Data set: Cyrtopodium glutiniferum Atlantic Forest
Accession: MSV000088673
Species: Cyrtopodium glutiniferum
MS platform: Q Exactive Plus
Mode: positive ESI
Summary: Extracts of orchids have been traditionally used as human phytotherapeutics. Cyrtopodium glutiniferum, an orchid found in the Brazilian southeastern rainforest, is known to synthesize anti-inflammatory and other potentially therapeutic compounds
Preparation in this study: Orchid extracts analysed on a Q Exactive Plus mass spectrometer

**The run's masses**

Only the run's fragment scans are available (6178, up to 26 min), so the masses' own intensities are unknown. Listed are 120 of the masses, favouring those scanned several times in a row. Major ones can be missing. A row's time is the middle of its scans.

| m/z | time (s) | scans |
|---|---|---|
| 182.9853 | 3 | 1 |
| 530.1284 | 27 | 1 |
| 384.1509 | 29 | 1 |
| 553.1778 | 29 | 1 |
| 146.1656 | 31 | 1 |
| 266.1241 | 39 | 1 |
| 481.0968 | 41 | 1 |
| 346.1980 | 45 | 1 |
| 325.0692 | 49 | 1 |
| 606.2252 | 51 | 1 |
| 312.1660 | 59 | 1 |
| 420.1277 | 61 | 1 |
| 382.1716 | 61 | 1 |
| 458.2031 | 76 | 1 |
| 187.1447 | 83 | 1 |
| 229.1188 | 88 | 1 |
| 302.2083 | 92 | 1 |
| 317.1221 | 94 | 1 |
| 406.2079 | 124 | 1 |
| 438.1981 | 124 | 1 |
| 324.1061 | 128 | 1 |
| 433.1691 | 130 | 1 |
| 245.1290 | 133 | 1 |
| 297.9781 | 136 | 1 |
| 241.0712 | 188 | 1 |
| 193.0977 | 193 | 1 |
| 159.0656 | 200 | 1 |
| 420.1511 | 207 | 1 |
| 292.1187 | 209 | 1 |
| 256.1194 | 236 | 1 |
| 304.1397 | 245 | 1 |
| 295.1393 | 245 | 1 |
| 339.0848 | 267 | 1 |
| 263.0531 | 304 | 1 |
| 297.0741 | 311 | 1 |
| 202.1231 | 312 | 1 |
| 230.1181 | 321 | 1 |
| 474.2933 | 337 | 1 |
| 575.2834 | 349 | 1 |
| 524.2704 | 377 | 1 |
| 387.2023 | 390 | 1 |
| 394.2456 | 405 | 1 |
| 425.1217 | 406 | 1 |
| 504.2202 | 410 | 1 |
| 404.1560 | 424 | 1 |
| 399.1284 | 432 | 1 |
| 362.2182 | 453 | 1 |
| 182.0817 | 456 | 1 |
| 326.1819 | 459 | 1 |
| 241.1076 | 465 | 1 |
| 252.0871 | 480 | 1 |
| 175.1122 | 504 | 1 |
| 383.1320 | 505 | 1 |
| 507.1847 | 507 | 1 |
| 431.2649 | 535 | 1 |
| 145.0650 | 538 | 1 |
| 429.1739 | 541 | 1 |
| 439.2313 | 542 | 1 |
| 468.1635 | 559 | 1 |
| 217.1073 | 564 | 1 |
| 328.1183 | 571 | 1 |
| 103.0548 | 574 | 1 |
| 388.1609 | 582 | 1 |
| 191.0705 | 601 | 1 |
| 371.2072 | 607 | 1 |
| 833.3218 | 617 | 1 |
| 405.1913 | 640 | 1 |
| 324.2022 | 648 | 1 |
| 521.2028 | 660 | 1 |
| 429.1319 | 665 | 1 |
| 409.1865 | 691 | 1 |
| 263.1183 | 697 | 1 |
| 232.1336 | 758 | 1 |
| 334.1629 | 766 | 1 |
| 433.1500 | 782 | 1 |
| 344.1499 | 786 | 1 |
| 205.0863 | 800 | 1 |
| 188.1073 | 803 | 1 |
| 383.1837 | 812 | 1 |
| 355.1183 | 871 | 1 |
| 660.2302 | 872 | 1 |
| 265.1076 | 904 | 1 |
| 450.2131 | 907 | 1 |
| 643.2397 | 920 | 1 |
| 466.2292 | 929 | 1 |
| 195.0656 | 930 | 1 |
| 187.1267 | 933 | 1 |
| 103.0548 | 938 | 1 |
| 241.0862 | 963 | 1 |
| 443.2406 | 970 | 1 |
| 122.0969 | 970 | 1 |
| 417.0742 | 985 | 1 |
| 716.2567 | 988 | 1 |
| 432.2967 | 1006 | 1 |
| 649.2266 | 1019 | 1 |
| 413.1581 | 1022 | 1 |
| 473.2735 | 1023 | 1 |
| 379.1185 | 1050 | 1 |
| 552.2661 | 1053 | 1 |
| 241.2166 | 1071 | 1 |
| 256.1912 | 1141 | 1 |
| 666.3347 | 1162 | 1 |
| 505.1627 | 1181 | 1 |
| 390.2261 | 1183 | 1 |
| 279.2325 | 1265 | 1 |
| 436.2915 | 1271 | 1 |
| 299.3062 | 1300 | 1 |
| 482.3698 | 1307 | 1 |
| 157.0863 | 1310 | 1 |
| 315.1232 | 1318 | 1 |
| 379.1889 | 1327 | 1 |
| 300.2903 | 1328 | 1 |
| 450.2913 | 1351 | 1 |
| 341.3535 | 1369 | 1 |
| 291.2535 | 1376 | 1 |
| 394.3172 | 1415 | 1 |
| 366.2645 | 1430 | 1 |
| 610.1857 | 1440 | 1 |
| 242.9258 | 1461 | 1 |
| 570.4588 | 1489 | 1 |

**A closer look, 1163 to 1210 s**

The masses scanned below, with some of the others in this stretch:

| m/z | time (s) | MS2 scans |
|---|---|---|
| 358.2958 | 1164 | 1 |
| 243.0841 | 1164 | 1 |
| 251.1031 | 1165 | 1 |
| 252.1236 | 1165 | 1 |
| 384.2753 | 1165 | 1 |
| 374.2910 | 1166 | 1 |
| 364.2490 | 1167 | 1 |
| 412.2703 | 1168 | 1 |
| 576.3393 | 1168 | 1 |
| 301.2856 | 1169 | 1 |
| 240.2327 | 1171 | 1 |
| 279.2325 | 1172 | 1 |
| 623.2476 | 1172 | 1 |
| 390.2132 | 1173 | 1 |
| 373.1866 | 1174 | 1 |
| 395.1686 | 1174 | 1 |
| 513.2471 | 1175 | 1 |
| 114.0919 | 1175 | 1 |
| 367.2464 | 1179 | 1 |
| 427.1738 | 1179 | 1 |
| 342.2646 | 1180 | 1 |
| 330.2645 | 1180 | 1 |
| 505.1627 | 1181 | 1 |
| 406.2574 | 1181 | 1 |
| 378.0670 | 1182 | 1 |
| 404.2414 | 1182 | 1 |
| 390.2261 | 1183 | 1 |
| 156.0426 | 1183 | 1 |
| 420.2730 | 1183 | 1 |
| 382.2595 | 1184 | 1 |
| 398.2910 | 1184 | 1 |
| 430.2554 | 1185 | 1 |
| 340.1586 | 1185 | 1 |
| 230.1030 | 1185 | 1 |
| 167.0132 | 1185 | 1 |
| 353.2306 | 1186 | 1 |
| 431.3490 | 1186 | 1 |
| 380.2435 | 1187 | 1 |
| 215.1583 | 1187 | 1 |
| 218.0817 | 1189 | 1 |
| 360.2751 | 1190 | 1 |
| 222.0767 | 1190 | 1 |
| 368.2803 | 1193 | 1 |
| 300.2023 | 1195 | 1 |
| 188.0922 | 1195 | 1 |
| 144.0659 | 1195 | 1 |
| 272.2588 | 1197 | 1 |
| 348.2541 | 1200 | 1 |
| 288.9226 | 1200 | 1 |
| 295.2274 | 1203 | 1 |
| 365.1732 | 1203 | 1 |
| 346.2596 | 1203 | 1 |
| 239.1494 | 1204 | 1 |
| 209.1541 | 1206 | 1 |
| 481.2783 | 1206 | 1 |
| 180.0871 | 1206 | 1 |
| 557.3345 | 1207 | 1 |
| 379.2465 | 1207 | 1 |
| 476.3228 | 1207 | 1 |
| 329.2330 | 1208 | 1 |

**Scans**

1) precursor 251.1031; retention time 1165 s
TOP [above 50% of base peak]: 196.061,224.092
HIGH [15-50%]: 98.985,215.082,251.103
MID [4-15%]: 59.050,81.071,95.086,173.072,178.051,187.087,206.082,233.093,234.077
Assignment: Ion formula C12H15N2O4+; adduct and structure open. Estimated probability 0.97.
Fragment ions:
- 251.103 = precursor
- 234.077 = C12H12NO4+ (loss of NH3)
- 233.093 = C12H13N2O3+ (loss of H2O)
- 224.092 = C11H14NO4+ (loss of HCN)
- 215.082 = C12H11N2O2+ (loss of 2 H2O)
- 206.082 = C11H12NO3+ (loss of CH3NO)
- 196.061 = C9H10NO4+ (loss of C3H5N)
- 187.087 = C11H11N2O+ (loss of CH2O2 + H2O)
- 178.051 = C9H8NO3+ (loss of C3H7NO)
- 173.072 = C10H9N2O+ (loss of C2H6O3)
- 95.086 = C7H11+
- 81.071 = C6H9+
- 59.050 = C3H7O+

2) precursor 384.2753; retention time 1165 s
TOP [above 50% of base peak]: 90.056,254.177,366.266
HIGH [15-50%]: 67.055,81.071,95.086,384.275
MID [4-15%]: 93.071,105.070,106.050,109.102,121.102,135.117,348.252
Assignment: Ion C21H38NO5+, likely [M+H]+ of C21H37NO5; structure open. Estimated probability 0.82. Class: Carboxylic acids and derivatives.
Fragment ions:
- 384.275 = precursor
- 366.266 = C21H36NO4+ (loss of H2O)
- 254.177 = C14H24NO3+
- 135.117 = C10H15+
- 121.102 = C9H13+
- 109.102 = C8H13+
- 106.050 = C3H8NO3+
- 105.070 = C8H9+
- 95.086 = C7H11+
- 93.071 = C7H9+
- 90.056 = C3H8NO2+
- 81.071 = C6H9+
- 67.055 = C5H7+

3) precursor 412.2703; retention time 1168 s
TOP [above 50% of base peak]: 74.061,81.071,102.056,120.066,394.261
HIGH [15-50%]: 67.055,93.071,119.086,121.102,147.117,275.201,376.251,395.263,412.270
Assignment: Ion formula C22H38NO6+; adduct and structure open. Estimated probability 0.98.
Fragment ions:
- 412.270 = precursor
- 394.261 = C22H36NO5+ (loss of H2O)
- 376.251 = C22H34NO4+ (loss of 2 H2O)
- 275.201 = C18H27O2+
- 147.117 = C11H15+
- 121.102 = C9H13+
- 120.066 = C4H10NO3+
- 119.086 = C9H11+
- 102.056 = C4H8NO2+
- 93.071 = C7H9+
- 81.071 = C6H9+
- 74.061 = C3H8NO+
- 67.055 = C5H7+

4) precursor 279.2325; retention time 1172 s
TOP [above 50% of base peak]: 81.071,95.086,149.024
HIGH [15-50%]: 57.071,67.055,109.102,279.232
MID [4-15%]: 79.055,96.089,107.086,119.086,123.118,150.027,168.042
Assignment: Ion formula C18H31O2+; adduct and structure open. Estimated probability 1.00. Class: Fatty Acyls.
Fragment ions:
- 279.232 = precursor
- 123.118 = C9H15+
- 119.086 = C9H11+
- 109.102 = C8H13+
- 107.086 = C8H11+
- 95.086 = C7H11+
- 81.071 = C6H9+
- 79.055 = C6H7+
- 67.055 = C5H7+
- 57.071 = C4H9+

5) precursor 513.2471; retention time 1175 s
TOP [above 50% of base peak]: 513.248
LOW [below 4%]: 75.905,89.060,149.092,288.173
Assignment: Ion formula probably C27H38NaO8+. Estimated probability 0.51.
Fragment ions:
- 513.248 = precursor
- 288.173 = C18H24O3+•

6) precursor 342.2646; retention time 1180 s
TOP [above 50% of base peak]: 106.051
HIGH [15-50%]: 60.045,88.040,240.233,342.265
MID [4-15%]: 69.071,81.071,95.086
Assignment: Ion formula C19H36NO4+; adduct and structure open. Estimated probability 1.00. Class: Carboxylic acids and derivatives.
Fragment ions:
- 342.265 = precursor
- 240.233 = C15H30NO+
- 106.051 = C3H8NO3+
- 95.086 = C7H11+
- 88.040 = C3H6NO2+
- 81.071 = C6H9+
- 69.071 = C5H9+
- 60.045 = C2H6NO+

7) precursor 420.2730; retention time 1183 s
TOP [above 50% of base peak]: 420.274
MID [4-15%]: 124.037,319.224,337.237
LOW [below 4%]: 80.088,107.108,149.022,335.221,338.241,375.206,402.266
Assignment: Ion C22H39NNaO5+, likely [M+Na]+ of C22H39NO5; structure open. Estimated probability 0.85.
Fragment ions:
- 420.274 = precursor
- 337.237 = C18H34NaO4+ (loss of C4H5NO)
- 335.221 = C18H32NaO4+ (loss of C4H7NO)
- 149.022 = C6H6NaO3+
- 124.037 = C4H7NNaO2+

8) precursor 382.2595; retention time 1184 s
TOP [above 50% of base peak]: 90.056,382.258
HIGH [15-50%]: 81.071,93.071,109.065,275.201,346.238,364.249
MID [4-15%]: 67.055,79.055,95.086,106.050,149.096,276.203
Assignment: Fragments with one fitting formula: 109.065 C7H9O+, 106.050 C3H8NO3+, 95.086 C7H11+, 93.071 C7H9+, 90.056 C3H8NO2+, 81.071 C6H9+, 79.055 C6H7+, 67.055 C5H7+. No formula scored well. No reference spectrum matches.

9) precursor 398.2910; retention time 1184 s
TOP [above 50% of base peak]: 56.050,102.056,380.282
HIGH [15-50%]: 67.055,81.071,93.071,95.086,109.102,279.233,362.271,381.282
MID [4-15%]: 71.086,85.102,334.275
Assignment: Comes out with scan 7, and together they fit one molecule, C22H39NO5, as [M+Na]+ there and [M+H]+ here. That would make the ion C22H40NO5+.
Fragment ions:
- 380.282 = C22H38NO4+ (loss of H2O)
- 362.271 = C22H36NO3+ (loss of 2 H2O)
- 334.275 = C21H36NO2+ (loss of CH2O2 + H2O)
- 279.233 = C18H31O2+
- 109.102 = C8H13+
- 102.056 = C4H8NO2+
- 95.086 = C7H11+
- 93.071 = C7H9+
- 85.102 = C6H13+
- 81.071 = C6H9+
- 71.086 = C5H11+
- 67.055 = C5H7+
- 56.050 = C3H6N+

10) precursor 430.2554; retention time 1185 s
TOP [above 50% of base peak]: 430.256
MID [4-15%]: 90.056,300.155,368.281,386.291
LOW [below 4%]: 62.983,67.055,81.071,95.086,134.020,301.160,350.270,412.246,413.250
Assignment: Losses from the precursor: H2O to 412.246. Fragments with one fitting formula: 95.086 C7H11+, 90.056 C3H8NO2+, 81.071 C6H9+, 67.055 C5H7+. No formula scored well. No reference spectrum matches.

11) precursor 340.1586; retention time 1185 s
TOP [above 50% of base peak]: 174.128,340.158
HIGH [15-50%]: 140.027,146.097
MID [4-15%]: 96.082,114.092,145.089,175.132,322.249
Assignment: Ion C20H23ClN3+, likely [M]+ of C20H23ClN3; structure open. Estimated probability 0.74.
Chance of each structure for C20H23ClN3 [M]+:
- CC[N+]1=C(C=NN(C)c2ccc(Cl)cc2)C(C)(C)c2ccccc21 0.32
- something else 0.68
Fragment ions:
- 340.158 = precursor
- 174.128 = C12H16N+
- 146.097 = C10H12N+
- 145.089 = C10H11N+•
- 140.027 = C7H7ClN+
- 96.082 = C6H10N+

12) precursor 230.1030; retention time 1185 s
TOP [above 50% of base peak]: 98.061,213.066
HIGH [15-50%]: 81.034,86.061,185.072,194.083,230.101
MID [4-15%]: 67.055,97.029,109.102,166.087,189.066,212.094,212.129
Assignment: Ion formula C10H16NO5+; adduct and structure open. Estimated probability 0.99.
Fragment ions:
- 230.101 = precursor
- 212.094 = C10H14NO4+ (loss of H2O)
- 194.083 = C10H12NO3+ (loss of 2 H2O)
- 166.087 = C9H12NO2+ (loss of CH2O2 + H2O)
- 109.102 = C8H13+
- 98.061 = C5H8NO+
- 97.029 = C5H5O2+
- 86.061 = C4H8NO+
- 81.034 = C5H5O+
- 67.055 = C5H7+

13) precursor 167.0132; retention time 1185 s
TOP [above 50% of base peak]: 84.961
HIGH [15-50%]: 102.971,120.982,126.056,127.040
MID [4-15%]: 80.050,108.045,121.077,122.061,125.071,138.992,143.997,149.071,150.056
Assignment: Likely calcium adduct ion: CaC5H7N2O2+. Estimated probability 0.65.

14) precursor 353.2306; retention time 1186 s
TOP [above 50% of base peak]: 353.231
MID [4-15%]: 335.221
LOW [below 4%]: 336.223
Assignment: Ion formula probably C18H34NaO5+. Estimated probability 0.83.
Fragment ions:
- 353.231 = precursor
- 335.221 = C18H32NaO4+ (loss of H2O)

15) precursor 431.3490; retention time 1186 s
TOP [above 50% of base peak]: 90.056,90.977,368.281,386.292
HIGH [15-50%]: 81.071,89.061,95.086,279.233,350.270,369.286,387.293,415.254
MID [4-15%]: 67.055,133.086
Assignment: Losses from the precursor: C2H7N to 386.292. Ranked ion formulas (unconfirmed): C23H47N2O5+, score 0.52. If right, neutral C23H46N2O5, [M+H]+. If C23H47N2O5+: fragments: 386.292 C21H40NO5+, 368.281 C21H38NO4+, 350.270 C21H36NO3+, 95.086 C7H11+, 90.056 C3H8NO2+, 81.071 C6H9+, 67.055 C5H7+. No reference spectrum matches.

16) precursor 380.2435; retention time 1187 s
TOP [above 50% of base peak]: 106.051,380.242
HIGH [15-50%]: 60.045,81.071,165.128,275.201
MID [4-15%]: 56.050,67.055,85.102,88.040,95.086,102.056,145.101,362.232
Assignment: Fragments with one fitting formula: 165.128 C11H17O+, 106.051 C3H8NO3+, 102.056 C4H8NO2+, 95.086 C7H11+, 88.040 C3H6NO2+, 85.102 C6H13+, 67.055 C5H7+. No formula scored well. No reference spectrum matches.

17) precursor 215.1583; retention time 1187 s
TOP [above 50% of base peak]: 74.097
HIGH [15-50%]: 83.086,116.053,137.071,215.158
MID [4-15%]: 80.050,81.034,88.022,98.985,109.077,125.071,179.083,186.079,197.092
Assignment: Likely 3-cyclohexyl-1,1-diethylthiourea, CCN(CC)C(=S)NC1CCCCC1 (C11H22N2S, [M+H]+). Estimated probability 0.71. Class: Thioureas.
Chance of each structure for C11H22N2S [M+H]+:
- 3-cyclohexyl-1,1-diethylthiourea, CCN(CC)C(=S)NC1CCCCC1 0.71
- something else 0.29
Fragment ions:
- 215.158 = precursor
- 116.053 = C5H10NS+ (piece *C(=S)N(CC)CC)
- 109.077 = C6H9N2+
- 88.022 = C3H6NS+
- 83.086 = C6H11+ (piece *C1CCCCC1)
- 80.050 = C5H6N+
- 74.097 = C4H12N+ (piece *N(CC)CC)

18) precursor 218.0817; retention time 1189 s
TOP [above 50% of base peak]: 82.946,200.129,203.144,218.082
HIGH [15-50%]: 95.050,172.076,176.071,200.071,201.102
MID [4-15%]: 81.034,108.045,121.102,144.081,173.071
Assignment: Ion formula C12H12NO3+; adduct and structure open. Another ion of the same compound would help confirm this.

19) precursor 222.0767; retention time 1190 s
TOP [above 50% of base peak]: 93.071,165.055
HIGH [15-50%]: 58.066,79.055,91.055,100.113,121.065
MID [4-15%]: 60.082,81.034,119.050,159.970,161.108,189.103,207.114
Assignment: Ion formula probably C11H12NO4+. Estimated probability 0.82.
Fragment ions:
- 165.055 = C9H9O3+ (loss of C2H3NO)
- 121.065 = C8H9O+
- 119.050 = C8H7O+
- 93.071 = C7H9+
- 91.055 = C7H7+
- 81.034 = C5H5O+
- 79.055 = C6H7+
- 58.066 = C3H8N+

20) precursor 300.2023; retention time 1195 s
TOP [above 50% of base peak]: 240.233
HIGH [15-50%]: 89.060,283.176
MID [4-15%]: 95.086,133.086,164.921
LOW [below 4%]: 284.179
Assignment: Ion formula C12H30NO7+; adduct and structure open. Much of the strong signal is not assigned to this ion.

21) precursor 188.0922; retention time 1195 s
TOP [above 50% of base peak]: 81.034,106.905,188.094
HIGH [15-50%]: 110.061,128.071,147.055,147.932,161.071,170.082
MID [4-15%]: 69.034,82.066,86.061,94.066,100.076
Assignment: Ion formula C8H14NO4+; adduct and structure open. Estimated probability 0.98.
Fragment ions:
- 188.094 = precursor
- 170.082 = C8H12NO3+ (loss of H2O)
- 128.071 = C6H10NO2+ (loss of C2H4O2)
- 110.061 = C6H8NO+ (loss of C2H6O3)
- 100.076 = C5H10NO+ (loss of C3H4O3)
- 94.066 = C6H8N+ (loss of C2H6O4)
- 86.061 = C4H8NO+
- 82.066 = C5H8N+
- 81.034 = C5H5O+
- 69.034 = C4H5O+

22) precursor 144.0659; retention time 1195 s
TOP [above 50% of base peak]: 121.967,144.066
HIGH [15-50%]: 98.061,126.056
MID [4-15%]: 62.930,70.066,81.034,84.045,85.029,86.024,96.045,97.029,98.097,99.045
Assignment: Ion formula C6H10NO3+; adduct and structure open.

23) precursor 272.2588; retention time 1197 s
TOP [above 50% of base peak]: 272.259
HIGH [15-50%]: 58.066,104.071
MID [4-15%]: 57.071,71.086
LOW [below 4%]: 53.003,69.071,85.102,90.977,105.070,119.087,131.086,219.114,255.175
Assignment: Ion C16H34NO2+, likely [M+H]+ of C16H33NO2; structure open. Estimated probability 0.89. Class: Carboxylic acids and derivatives.
Chance of each structure for C16H33NO2 [M+H]+:
- 2-(Dodecyldimethylammonio)acetate, CCCCCCCCCCCC[N+](C)(C)CC(=O)[O-] 0.60
- something else 0.40
Fragment ions:
- 272.259 = precursor
- 119.087 = C9H11+
- 104.071 = C4H10NO2+
- 85.102 = C6H13+
- 71.086 = C5H11+
- 69.071 = C5H9+
- 58.066 = C3H8N+
- 57.071 = C4H9+
- 53.003 = C3HO+

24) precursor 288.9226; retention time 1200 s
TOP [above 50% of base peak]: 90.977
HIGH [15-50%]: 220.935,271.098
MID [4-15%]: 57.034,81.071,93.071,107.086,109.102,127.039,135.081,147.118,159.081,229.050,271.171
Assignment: Likely inorganic or metal-containing ion. This scan alone may not settle the call. Estimated probability 0.78.

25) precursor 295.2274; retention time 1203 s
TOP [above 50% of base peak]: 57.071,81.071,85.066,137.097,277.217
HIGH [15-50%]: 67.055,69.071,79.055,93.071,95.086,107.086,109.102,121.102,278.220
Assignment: Losses from the precursor: H2O to 277.217. Fragments with one fitting formula: 137.097 C9H13O+, 121.102 C9H13+, 109.102 C8H13+, 107.086 C8H11+, 95.086 C7H11+, 93.071 C7H9+, 85.066 C5H9O+, 81.071 C6H9+, 79.055 C6H7+, 69.071 C5H9+. No formula scored well. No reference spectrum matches.

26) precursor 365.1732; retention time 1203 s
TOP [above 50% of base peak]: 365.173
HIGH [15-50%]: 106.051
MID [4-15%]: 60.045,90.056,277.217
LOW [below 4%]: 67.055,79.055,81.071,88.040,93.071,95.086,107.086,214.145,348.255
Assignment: Ion formula probably C18H30KO5+. Another ion of the same compound would help confirm this.

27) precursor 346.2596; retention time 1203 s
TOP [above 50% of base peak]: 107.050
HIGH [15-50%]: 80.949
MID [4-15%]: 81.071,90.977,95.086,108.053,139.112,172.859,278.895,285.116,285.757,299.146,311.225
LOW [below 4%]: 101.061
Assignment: Ion formula probably C18H36NO5+. Another ion of the same compound would help confirm this. Estimated probability 0.78.
Fragment ions:
- 139.112 = C9H15O+
- 107.050 = C7H7O+
- 95.086 = C7H11+
- 81.071 = C6H9+

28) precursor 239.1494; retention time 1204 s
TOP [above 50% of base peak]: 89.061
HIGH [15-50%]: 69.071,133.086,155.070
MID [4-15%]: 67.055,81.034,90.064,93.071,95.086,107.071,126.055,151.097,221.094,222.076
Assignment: Ion C10H23O6+, likely [M+H]+ of C10H22O6; structure open. Estimated probability 1.00.
Chance of each structure for C10H22O6 [M+H]+:
- pentaethylene glycol, OCCOCCOCCOCCOCCO 0.25
- 2-[1-[1-[1-(2-hydroxyethoxy)ethoxy]ethoxy]ethoxy]ethanol, CC(OCCO)OC(C)OC(C)OCCO 0.03
- something else 0.72
Fragment ions:
- 155.070 = C8H11O3+
- 151.097 = C6H15O4+ (loss of C4H8O2)
- 133.086 = C6H13O3+
- 107.071 = C4H11O3+
- 95.086 = C7H11+
- 93.071 = C7H9+
- 89.061 = C4H9O2+
- 81.034 = C5H5O+
- 69.071 = C5H9+
- 67.055 = C5H7+

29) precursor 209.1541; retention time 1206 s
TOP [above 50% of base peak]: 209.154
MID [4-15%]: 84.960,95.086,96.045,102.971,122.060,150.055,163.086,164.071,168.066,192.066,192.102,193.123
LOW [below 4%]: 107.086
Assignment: Ion formula probably C13H21O2+.

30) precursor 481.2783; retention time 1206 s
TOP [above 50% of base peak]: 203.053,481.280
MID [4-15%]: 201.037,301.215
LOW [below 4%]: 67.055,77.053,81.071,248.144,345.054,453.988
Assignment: Ion C24H42NaO8+, likely [M+Na]+ of C24H42O8; structure open. Estimated probability 0.93.
Fragment ions:
- 481.280 = precursor
- 301.215 = C18H30NaO2+
- 203.053 = C6H12NaO6+
- 201.037 = C6H10NaO6+
- 81.071 = C6H9+
- 67.055 = C5H7+

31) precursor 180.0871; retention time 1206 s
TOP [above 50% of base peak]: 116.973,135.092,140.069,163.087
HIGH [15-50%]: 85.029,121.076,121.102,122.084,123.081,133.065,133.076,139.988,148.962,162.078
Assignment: Ion C6H14NO5+, likely [M+H]+ of C6H13NO5; structure open. Much of the strong signal is not assigned to this ion.

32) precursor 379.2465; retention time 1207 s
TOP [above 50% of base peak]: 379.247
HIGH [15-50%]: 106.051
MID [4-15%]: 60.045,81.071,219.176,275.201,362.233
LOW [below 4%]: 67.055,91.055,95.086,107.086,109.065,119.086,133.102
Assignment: Ion formula probably C20H36NaO5+. Another ion of the same compound would help confirm this.

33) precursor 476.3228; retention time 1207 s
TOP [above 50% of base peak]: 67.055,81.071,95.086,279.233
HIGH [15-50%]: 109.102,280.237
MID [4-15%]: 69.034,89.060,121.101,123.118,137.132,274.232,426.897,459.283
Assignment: Comes out with scan 30, and the two masses fit one molecule, C24H42O8, as [M+Na]+ there and [M+NH4]+ here. So this ion is probably C24H46NO8+.
Fragment ions:
- 279.233 = C18H31O2+
- 137.132 = C10H17+
- 123.118 = C9H15+
- 121.101 = C9H13+
- 109.102 = C8H13+
- 95.086 = C7H11+
- 89.060 = C4H9O2+
- 81.071 = C6H9+
- 69.034 = C4H5O+
- 67.055 = C5H7+

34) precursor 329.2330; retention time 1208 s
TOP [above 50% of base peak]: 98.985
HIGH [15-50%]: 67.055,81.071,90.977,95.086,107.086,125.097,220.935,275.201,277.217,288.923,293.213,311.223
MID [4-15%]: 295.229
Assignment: Ion formula probably C18H33O5+.

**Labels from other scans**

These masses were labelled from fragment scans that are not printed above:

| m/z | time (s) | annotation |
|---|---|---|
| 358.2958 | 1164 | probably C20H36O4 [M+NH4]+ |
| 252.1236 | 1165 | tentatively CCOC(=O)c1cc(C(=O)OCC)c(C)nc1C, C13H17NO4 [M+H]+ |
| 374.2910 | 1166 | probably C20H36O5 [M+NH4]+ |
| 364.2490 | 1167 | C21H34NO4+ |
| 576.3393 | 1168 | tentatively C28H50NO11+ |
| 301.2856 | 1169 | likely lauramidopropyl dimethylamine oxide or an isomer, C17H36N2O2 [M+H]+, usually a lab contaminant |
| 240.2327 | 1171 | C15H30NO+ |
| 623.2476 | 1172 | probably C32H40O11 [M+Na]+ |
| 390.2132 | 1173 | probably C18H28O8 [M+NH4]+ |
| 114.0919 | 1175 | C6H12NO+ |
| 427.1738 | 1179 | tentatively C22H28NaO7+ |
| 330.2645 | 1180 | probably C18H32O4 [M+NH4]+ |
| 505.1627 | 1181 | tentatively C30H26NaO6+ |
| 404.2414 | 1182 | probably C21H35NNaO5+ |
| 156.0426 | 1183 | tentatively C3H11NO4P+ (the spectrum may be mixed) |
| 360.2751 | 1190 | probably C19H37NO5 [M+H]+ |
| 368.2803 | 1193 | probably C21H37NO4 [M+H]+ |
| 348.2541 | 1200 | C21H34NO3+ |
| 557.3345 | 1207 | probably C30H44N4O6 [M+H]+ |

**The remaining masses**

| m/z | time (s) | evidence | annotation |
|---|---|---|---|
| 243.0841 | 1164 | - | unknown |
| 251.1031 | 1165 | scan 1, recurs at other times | C12H15N2O4+ (perhaps background, or a peak's tail) |
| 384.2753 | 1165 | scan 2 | probably C21H37NO5 [M+H]+ |
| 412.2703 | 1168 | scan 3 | C22H38NO6+ |
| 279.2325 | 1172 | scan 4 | C18H31O2+ |
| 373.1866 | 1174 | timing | probably [M+H]+ of the molecule that gives 390.2132 (C18H28O8) |
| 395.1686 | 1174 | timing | probably [M+Na]+ of the molecule that gives 390.2132 (C18H28O8) |
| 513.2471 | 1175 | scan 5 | tentatively C27H38NaO8+ |
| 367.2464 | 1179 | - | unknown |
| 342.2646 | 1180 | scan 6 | C19H36NO4+ |
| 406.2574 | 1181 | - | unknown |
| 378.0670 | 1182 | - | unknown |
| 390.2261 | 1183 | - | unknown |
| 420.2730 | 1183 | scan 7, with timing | probably [M+Na]+ of the molecule that gives 398.2910 (C22H39NO5) |
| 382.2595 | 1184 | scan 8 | unknown |
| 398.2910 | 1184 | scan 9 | probably C22H39NO5 [M+H]+ |
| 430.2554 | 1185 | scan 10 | unknown |
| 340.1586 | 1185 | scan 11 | probably C20H23ClN3 [M]+ |
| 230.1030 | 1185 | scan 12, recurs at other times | C10H16NO5+ (perhaps background, or a peak's tail) |
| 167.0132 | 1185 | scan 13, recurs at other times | probably a calcium adduct ion (perhaps background, or a peak's tail) |
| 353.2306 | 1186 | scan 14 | tentatively C18H34NaO5+ |
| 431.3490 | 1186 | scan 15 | unknown |
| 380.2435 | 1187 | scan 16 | unknown |
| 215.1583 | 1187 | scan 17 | likely 3-cyclohexyl-1,1-diethylthiourea, C11H22N2S [M+H]+, usually a lab contaminant |
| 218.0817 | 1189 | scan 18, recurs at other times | probably C12H12NO3+ (perhaps background, or a peak's tail) |
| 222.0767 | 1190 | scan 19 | tentatively C11H12NO4+ |
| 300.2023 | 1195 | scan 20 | probably C12H30NO7+ (the spectrum may be mixed) |
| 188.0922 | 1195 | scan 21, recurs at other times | C8H14NO4+ (perhaps background, or a peak's tail) |
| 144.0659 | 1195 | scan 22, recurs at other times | probably C6H10NO3+ (perhaps background, or a peak's tail) |
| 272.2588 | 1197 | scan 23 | probably C16H33NO2 [M+H]+ |
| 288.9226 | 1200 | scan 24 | probably an inorganic or metal-containing ion |
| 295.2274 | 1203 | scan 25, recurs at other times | unknown (perhaps background, or a peak's tail) |
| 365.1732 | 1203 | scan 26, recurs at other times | tentatively C18H30KO5+ (perhaps background, or a peak's tail) |
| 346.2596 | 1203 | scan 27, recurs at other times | tentatively C18H36NO5+ (perhaps background, or a peak's tail) |
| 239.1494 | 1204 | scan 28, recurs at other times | probably C10H22O6 [M+H]+ (perhaps background, or a peak's tail) |
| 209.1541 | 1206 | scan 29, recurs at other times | tentatively C13H21O2+ (perhaps background, or a peak's tail) |
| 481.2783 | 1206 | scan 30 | probably C24H42O8 [M+Na]+ |
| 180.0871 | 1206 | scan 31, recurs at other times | probably C6H13NO5 [M+H]+ (the spectrum may be mixed) (perhaps background, or a peak's tail) |
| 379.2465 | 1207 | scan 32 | tentatively C20H36NaO5+ |
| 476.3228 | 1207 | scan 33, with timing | probably [M+NH4]+ of the molecule that gives 481.2783 (C24H42O8) |
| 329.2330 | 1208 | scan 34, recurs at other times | tentatively C18H33O5+ (perhaps background, or a peak's tail) |

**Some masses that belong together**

- At 1173 s, 3 masses probably come from one molecule, C18H28O8: 390.2132 [M+NH4]+, 373.1866 [M+H]+ and 395.1686 [M+Na]+.
- At 1184 s, 2 masses probably come from one molecule, C22H39NO5: 398.2910 [M+H]+ and 420.2730 [M+Na]+.
- At 1206 s, 2 masses probably come from one molecule, C24H42O8: 481.2783 [M+Na]+ and 476.3228 [M+NH4]+.